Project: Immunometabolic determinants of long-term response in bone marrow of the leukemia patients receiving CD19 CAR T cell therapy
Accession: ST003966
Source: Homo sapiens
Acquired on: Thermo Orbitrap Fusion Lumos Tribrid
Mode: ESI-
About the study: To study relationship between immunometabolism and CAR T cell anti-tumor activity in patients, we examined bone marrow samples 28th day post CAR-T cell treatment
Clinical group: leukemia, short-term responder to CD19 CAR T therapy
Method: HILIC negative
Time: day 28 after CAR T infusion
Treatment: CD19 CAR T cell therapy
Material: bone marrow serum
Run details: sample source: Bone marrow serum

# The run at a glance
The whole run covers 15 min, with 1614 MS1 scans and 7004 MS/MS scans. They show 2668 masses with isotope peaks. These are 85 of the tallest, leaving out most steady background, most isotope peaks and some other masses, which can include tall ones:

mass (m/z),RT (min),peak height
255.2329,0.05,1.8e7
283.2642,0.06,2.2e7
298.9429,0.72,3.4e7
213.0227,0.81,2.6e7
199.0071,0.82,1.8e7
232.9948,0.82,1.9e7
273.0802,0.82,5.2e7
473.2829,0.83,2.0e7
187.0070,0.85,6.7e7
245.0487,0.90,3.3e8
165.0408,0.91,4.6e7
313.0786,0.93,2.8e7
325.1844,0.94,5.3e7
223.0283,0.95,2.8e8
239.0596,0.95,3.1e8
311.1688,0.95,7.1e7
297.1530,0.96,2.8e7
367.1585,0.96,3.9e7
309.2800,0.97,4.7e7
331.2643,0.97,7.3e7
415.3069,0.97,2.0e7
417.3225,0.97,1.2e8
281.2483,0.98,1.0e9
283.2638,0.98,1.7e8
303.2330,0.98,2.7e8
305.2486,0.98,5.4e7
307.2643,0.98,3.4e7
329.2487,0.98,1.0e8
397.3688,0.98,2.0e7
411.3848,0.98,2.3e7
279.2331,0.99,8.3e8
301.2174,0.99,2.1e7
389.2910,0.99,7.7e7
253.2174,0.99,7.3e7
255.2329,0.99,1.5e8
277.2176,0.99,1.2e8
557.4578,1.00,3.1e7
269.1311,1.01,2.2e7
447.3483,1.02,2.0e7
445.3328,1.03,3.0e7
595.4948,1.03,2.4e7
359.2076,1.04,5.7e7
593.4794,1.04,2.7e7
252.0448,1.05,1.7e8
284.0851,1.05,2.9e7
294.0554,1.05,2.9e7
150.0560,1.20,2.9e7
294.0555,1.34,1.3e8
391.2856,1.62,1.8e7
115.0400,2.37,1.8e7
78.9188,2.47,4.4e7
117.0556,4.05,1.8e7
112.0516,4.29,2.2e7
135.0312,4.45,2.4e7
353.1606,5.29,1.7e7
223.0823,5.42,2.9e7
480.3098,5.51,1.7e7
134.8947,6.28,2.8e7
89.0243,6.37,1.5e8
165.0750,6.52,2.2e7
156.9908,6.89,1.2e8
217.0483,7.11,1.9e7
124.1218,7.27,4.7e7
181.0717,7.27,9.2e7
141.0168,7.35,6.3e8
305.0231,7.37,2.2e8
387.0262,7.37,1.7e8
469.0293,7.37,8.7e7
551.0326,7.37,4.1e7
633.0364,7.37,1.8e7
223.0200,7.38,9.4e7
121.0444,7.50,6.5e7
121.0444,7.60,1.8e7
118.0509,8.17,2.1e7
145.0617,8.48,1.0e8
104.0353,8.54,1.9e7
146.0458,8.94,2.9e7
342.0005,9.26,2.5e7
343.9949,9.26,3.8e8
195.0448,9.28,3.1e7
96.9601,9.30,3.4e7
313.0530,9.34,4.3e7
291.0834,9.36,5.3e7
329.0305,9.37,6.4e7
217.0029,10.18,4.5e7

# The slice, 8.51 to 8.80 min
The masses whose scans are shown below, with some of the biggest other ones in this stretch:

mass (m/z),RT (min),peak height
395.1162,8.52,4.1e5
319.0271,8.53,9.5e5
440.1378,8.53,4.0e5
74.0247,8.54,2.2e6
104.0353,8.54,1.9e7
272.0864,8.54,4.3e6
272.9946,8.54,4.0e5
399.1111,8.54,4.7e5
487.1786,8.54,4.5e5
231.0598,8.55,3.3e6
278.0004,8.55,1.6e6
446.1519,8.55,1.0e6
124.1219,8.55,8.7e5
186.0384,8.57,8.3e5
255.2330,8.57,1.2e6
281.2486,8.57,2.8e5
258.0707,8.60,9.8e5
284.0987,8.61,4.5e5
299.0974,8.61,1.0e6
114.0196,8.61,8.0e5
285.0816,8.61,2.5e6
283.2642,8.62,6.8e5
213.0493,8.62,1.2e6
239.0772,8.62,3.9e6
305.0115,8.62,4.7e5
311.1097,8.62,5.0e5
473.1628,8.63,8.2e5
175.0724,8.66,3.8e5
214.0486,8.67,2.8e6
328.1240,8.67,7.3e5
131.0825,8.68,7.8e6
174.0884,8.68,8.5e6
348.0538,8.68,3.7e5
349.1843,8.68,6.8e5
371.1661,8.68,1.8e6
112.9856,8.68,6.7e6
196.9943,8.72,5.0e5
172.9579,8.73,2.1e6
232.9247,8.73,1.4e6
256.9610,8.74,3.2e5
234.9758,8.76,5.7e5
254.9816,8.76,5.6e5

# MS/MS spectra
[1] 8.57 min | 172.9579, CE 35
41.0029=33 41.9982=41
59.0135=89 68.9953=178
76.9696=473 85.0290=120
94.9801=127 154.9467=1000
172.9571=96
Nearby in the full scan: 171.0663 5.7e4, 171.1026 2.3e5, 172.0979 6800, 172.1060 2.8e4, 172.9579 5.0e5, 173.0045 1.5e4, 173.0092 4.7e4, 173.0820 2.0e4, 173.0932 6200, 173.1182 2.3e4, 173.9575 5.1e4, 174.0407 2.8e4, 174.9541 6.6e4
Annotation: Likely inorganic or metal-containing ion.

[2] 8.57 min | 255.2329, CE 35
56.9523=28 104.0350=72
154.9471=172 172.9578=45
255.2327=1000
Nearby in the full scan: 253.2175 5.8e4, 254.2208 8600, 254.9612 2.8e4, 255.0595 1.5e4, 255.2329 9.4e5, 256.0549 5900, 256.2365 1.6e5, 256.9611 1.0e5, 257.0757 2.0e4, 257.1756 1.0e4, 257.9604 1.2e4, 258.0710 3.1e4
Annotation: Ion formula probably C16H31O2-.

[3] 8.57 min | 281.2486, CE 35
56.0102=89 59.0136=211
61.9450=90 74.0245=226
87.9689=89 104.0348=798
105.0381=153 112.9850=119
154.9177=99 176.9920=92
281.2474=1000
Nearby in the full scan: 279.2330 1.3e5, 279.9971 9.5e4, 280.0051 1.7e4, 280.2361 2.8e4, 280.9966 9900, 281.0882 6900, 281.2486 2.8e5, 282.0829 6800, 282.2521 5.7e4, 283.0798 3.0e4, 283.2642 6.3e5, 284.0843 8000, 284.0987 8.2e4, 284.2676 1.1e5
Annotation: Ion formula probably C18H33O2-. A better scan would help confirm this. Some main peaks are unassigned, so the spectrum may be mixed.

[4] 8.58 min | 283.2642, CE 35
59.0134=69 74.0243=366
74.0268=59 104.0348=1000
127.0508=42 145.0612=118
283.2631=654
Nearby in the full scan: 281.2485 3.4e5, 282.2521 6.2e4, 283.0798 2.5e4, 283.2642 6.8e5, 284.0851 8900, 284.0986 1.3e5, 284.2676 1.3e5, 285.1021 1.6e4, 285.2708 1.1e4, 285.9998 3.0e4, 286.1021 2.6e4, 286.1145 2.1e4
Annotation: Ion formula C18H35O2-; adduct and structure open. Some main peaks are unassigned, so the spectrum may be mixed.

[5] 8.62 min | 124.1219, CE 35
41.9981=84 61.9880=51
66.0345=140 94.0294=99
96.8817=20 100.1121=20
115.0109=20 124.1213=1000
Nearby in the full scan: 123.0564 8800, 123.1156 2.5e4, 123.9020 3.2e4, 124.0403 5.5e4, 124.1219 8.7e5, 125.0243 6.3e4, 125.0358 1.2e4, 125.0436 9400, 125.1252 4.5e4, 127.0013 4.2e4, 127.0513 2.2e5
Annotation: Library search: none. Formula: undetermined.

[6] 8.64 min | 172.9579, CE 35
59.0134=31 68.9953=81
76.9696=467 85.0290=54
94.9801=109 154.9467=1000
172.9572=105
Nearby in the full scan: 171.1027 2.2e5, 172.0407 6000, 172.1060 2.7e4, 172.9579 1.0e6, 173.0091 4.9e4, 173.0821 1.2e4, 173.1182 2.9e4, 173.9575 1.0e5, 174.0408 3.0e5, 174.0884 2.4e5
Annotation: Likely inorganic or metal-containing ion.

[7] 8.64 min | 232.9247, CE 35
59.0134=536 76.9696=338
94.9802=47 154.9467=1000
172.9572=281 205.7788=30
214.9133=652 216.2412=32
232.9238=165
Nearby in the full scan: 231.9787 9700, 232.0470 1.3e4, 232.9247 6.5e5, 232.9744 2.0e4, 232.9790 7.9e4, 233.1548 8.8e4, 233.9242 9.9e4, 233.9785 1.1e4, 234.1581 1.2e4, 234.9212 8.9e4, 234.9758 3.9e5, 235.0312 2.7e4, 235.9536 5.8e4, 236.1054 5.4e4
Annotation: Likely inorganic or metal-containing ion.

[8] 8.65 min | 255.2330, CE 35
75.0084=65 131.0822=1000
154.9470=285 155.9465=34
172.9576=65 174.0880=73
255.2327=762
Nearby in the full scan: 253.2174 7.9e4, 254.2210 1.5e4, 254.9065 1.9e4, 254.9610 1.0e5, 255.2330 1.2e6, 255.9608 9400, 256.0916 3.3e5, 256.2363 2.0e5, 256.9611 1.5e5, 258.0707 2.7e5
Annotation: Ion formula C16H31O2-; adduct and structure open. Some main peaks are unassigned, so the spectrum may be mixed.

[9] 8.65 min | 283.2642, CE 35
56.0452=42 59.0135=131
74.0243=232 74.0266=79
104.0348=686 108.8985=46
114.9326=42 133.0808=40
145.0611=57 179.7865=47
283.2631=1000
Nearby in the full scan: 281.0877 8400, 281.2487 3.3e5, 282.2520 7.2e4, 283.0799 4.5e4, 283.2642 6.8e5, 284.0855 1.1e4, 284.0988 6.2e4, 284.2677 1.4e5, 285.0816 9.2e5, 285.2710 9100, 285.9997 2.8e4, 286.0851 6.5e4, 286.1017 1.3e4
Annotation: Ion formula C18H35O2-; adduct and structure open.

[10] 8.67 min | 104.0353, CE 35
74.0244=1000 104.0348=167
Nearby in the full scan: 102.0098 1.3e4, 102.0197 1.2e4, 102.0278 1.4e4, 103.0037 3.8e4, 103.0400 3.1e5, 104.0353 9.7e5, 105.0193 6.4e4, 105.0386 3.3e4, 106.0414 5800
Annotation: [M-H]- of C3H7NO3; best candidate, uncertain: SERINE, NC(CO)C(=O)O.
Structure candidates for C3H7NO3 [M-H]-, most likely first: SERINE, NC(CO)C(=O)O, p=0.66; none of these, p=0.34
Peak assignments: 74.0244 = C2H4NO2- (CH2O lost); 104.0348 = precursor

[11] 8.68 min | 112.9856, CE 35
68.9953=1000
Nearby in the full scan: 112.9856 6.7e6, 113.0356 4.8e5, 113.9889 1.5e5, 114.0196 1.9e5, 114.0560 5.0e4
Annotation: Tentatively Trifluoroacetic acid, O=C(O)C(F)(F)F or a related isomer (C2HF3O2, [M-H]-). Likely class: Carboxylic acids and derivatives.
Structure candidates for C2HF3O2 [M-H]-, most likely first: Trifluoroacetic acid, O=C(O)C(F)(F)F, p=0.49; none of these, p=0.51
Peak assignments: 68.9953 = CF3- (CO2 lost)

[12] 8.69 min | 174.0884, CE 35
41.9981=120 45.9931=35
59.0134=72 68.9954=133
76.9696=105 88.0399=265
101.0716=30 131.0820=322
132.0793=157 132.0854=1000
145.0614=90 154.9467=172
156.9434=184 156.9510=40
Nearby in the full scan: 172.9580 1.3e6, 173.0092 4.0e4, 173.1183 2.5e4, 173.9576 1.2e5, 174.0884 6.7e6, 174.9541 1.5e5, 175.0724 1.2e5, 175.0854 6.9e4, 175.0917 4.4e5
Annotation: C6H12N3O3-; most likely C6H13N3O3 as [M-H]-. No structure assigned. Some main peaks are unassigned, so the spectrum may be mixed.

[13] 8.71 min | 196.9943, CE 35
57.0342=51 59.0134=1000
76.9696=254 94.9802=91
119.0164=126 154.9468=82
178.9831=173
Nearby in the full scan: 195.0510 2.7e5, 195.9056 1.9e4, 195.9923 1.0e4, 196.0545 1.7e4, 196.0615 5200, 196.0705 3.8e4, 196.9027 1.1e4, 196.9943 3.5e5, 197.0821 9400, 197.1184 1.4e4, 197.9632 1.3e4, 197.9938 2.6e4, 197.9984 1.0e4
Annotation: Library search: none. Ranked ion formulas (unconfirmed): C5H9O4S2-, score 0.73. Top candidate: [M-H]- of C5H10O4S2. Under C5H9O4S2-: fragments: 178.9831 C5H7O3S2-, 154.9468 C2H3O4S2-, 119.0164 C4H7O2S-, 94.9802 CH3O3S-, 76.9696 CHO2S-, 59.0134 C2H3O2-, 57.0342 C3H5O-. Neutral losses: H2O to 178.9831.

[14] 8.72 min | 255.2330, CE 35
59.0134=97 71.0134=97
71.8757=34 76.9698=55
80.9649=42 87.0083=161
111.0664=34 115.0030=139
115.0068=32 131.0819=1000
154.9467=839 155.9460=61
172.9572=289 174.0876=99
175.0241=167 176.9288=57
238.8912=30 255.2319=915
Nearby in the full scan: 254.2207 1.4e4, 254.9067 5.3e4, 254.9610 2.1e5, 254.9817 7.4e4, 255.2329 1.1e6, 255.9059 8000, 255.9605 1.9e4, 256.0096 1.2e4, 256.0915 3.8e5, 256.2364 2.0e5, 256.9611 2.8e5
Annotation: Ion formula C16H31O2-; adduct and structure open. A better scan would help confirm this. Some main peaks are unassigned, so the spectrum may be mixed.

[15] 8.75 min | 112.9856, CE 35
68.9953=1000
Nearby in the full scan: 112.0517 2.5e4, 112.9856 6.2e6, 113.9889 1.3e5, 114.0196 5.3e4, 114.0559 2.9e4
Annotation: Tentatively Trifluoroacetic acid, O=C(O)C(F)(F)F or a related isomer (C2HF3O2, [M-H]-). Likely class: Carboxylic acids and derivatives.
Structure candidates for C2HF3O2 [M-H]-, most likely first: Trifluoroacetic acid, O=C(O)C(F)(F)F, p=0.49; none of these, p=0.51
Peak assignments: 68.9953 = CF3- (CO2 lost)

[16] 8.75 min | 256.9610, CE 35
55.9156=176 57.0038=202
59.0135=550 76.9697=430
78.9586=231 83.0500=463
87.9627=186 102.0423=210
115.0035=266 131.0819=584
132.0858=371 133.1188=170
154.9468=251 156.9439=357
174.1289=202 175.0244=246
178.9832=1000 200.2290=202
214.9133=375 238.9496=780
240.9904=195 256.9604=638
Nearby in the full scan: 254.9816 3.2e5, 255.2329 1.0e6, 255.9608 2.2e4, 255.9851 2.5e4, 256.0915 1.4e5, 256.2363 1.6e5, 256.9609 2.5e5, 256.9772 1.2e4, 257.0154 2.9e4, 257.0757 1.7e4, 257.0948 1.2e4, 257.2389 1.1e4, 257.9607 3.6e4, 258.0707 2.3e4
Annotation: Likely inorganic or metal-containing ion. A better scan would help confirm this. The spectrum may be mixed.

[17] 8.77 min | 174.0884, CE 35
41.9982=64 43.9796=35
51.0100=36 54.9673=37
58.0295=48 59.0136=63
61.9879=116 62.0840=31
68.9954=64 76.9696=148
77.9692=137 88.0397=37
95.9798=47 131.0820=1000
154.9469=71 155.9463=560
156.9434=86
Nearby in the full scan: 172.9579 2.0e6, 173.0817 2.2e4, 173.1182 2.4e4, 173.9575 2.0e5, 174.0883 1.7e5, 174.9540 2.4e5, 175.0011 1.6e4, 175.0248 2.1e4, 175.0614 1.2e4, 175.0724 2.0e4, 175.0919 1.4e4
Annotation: Ion formula C6H12N3O3-; adduct and structure open. Likely class: Carboxylic acids and derivatives.
Peak assignments: 41.9982 = CNO-; 58.0295 = C2H4NO-; 59.0136 = C2H3O2-; 131.0820 = C5H11N2O2- (HNCO lost)

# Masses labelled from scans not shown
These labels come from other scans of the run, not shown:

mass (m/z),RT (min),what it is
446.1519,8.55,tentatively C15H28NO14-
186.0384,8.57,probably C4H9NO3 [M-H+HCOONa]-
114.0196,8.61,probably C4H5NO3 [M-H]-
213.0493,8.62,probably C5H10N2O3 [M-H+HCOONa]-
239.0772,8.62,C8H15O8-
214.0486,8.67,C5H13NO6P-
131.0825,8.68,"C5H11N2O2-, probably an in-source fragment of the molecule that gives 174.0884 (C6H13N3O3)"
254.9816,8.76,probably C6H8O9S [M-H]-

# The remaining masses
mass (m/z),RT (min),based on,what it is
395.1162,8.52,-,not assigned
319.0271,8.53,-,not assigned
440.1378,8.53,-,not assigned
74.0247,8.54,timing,probably an in-source fragment of the molecule that gives 104.0353 (tentatively SERINE)
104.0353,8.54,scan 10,"tentatively SERINE, C3H7NO3 [M-H]-"
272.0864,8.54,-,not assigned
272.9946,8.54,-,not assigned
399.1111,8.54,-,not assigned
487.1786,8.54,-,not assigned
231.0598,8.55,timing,probably [2M+Na-2H]- of the molecule that gives 104.0353 (tentatively SERINE)
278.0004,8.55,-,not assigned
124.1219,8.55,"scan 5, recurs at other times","not assigned (perhaps background, or a peak's tail)"
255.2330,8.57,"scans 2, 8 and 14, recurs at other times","tentatively C16H31O2- (perhaps background, or a peak's tail)"
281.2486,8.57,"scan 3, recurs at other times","tentatively C18H33O2- (the spectrum may be mixed) (perhaps background, or a peak's tail)"
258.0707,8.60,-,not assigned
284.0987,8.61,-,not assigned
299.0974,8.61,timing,probably [M+CH3COO]- of the molecule that gives 239.0772 (C8H16O8)
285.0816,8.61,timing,probably [M+HCOO]- of the molecule that gives 239.0772 (C8H16O8)
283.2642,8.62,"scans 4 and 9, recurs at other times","probably C18H35O2- (the spectrum may be mixed) (perhaps background, or a peak's tail)"
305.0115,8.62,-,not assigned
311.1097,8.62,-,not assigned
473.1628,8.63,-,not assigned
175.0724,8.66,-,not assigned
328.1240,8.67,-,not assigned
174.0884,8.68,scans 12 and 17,probably C6H13N3O3 [M-H]- (the spectrum may be mixed)
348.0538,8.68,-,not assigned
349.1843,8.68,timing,probably [2M-H]- of the molecule that gives 174.0884 (C6H13N3O3)
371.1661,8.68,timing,probably [2M+Na-2H]- of the molecule that gives 174.0884 (C6H13N3O3)
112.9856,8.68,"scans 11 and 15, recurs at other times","tentatively Trifluoroacetic acid or an isomer, C2HF3O2 [M-H]-, usually a lab contaminant (perhaps background, or a peak's tail)"
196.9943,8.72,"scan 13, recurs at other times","not assigned (perhaps background, or a peak's tail)"
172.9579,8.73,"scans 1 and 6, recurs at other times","probably an inorganic or metal-containing ion (perhaps background, or a peak's tail)"
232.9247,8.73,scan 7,probably an inorganic or metal-containing ion
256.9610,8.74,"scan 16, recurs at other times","probably an inorganic or metal-containing ion (perhaps background, or a peak's tail)"
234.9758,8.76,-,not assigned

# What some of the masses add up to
- At 8.54 min, 3 masses probably come from one molecule, tentatively SERINE (C3H7NO3): 104.0353 [M-H]-, 231.0598 [2M+Na-2H]- and 74.0247 fragment.
- At 8.62 min, 3 masses probably come from one molecule, C8H16O8: 239.0772 [M-H]-, 285.0816 [M+HCOO]- and 299.0974 [M+CH3COO]-.
- At 8.68 min, 4 masses probably come from one molecule, C6H13N3O3: 174.0884 [M-H]-, 349.1843 [2M-H]-, 371.1661 [2M+Na-2H]- and 131.0825 fragment.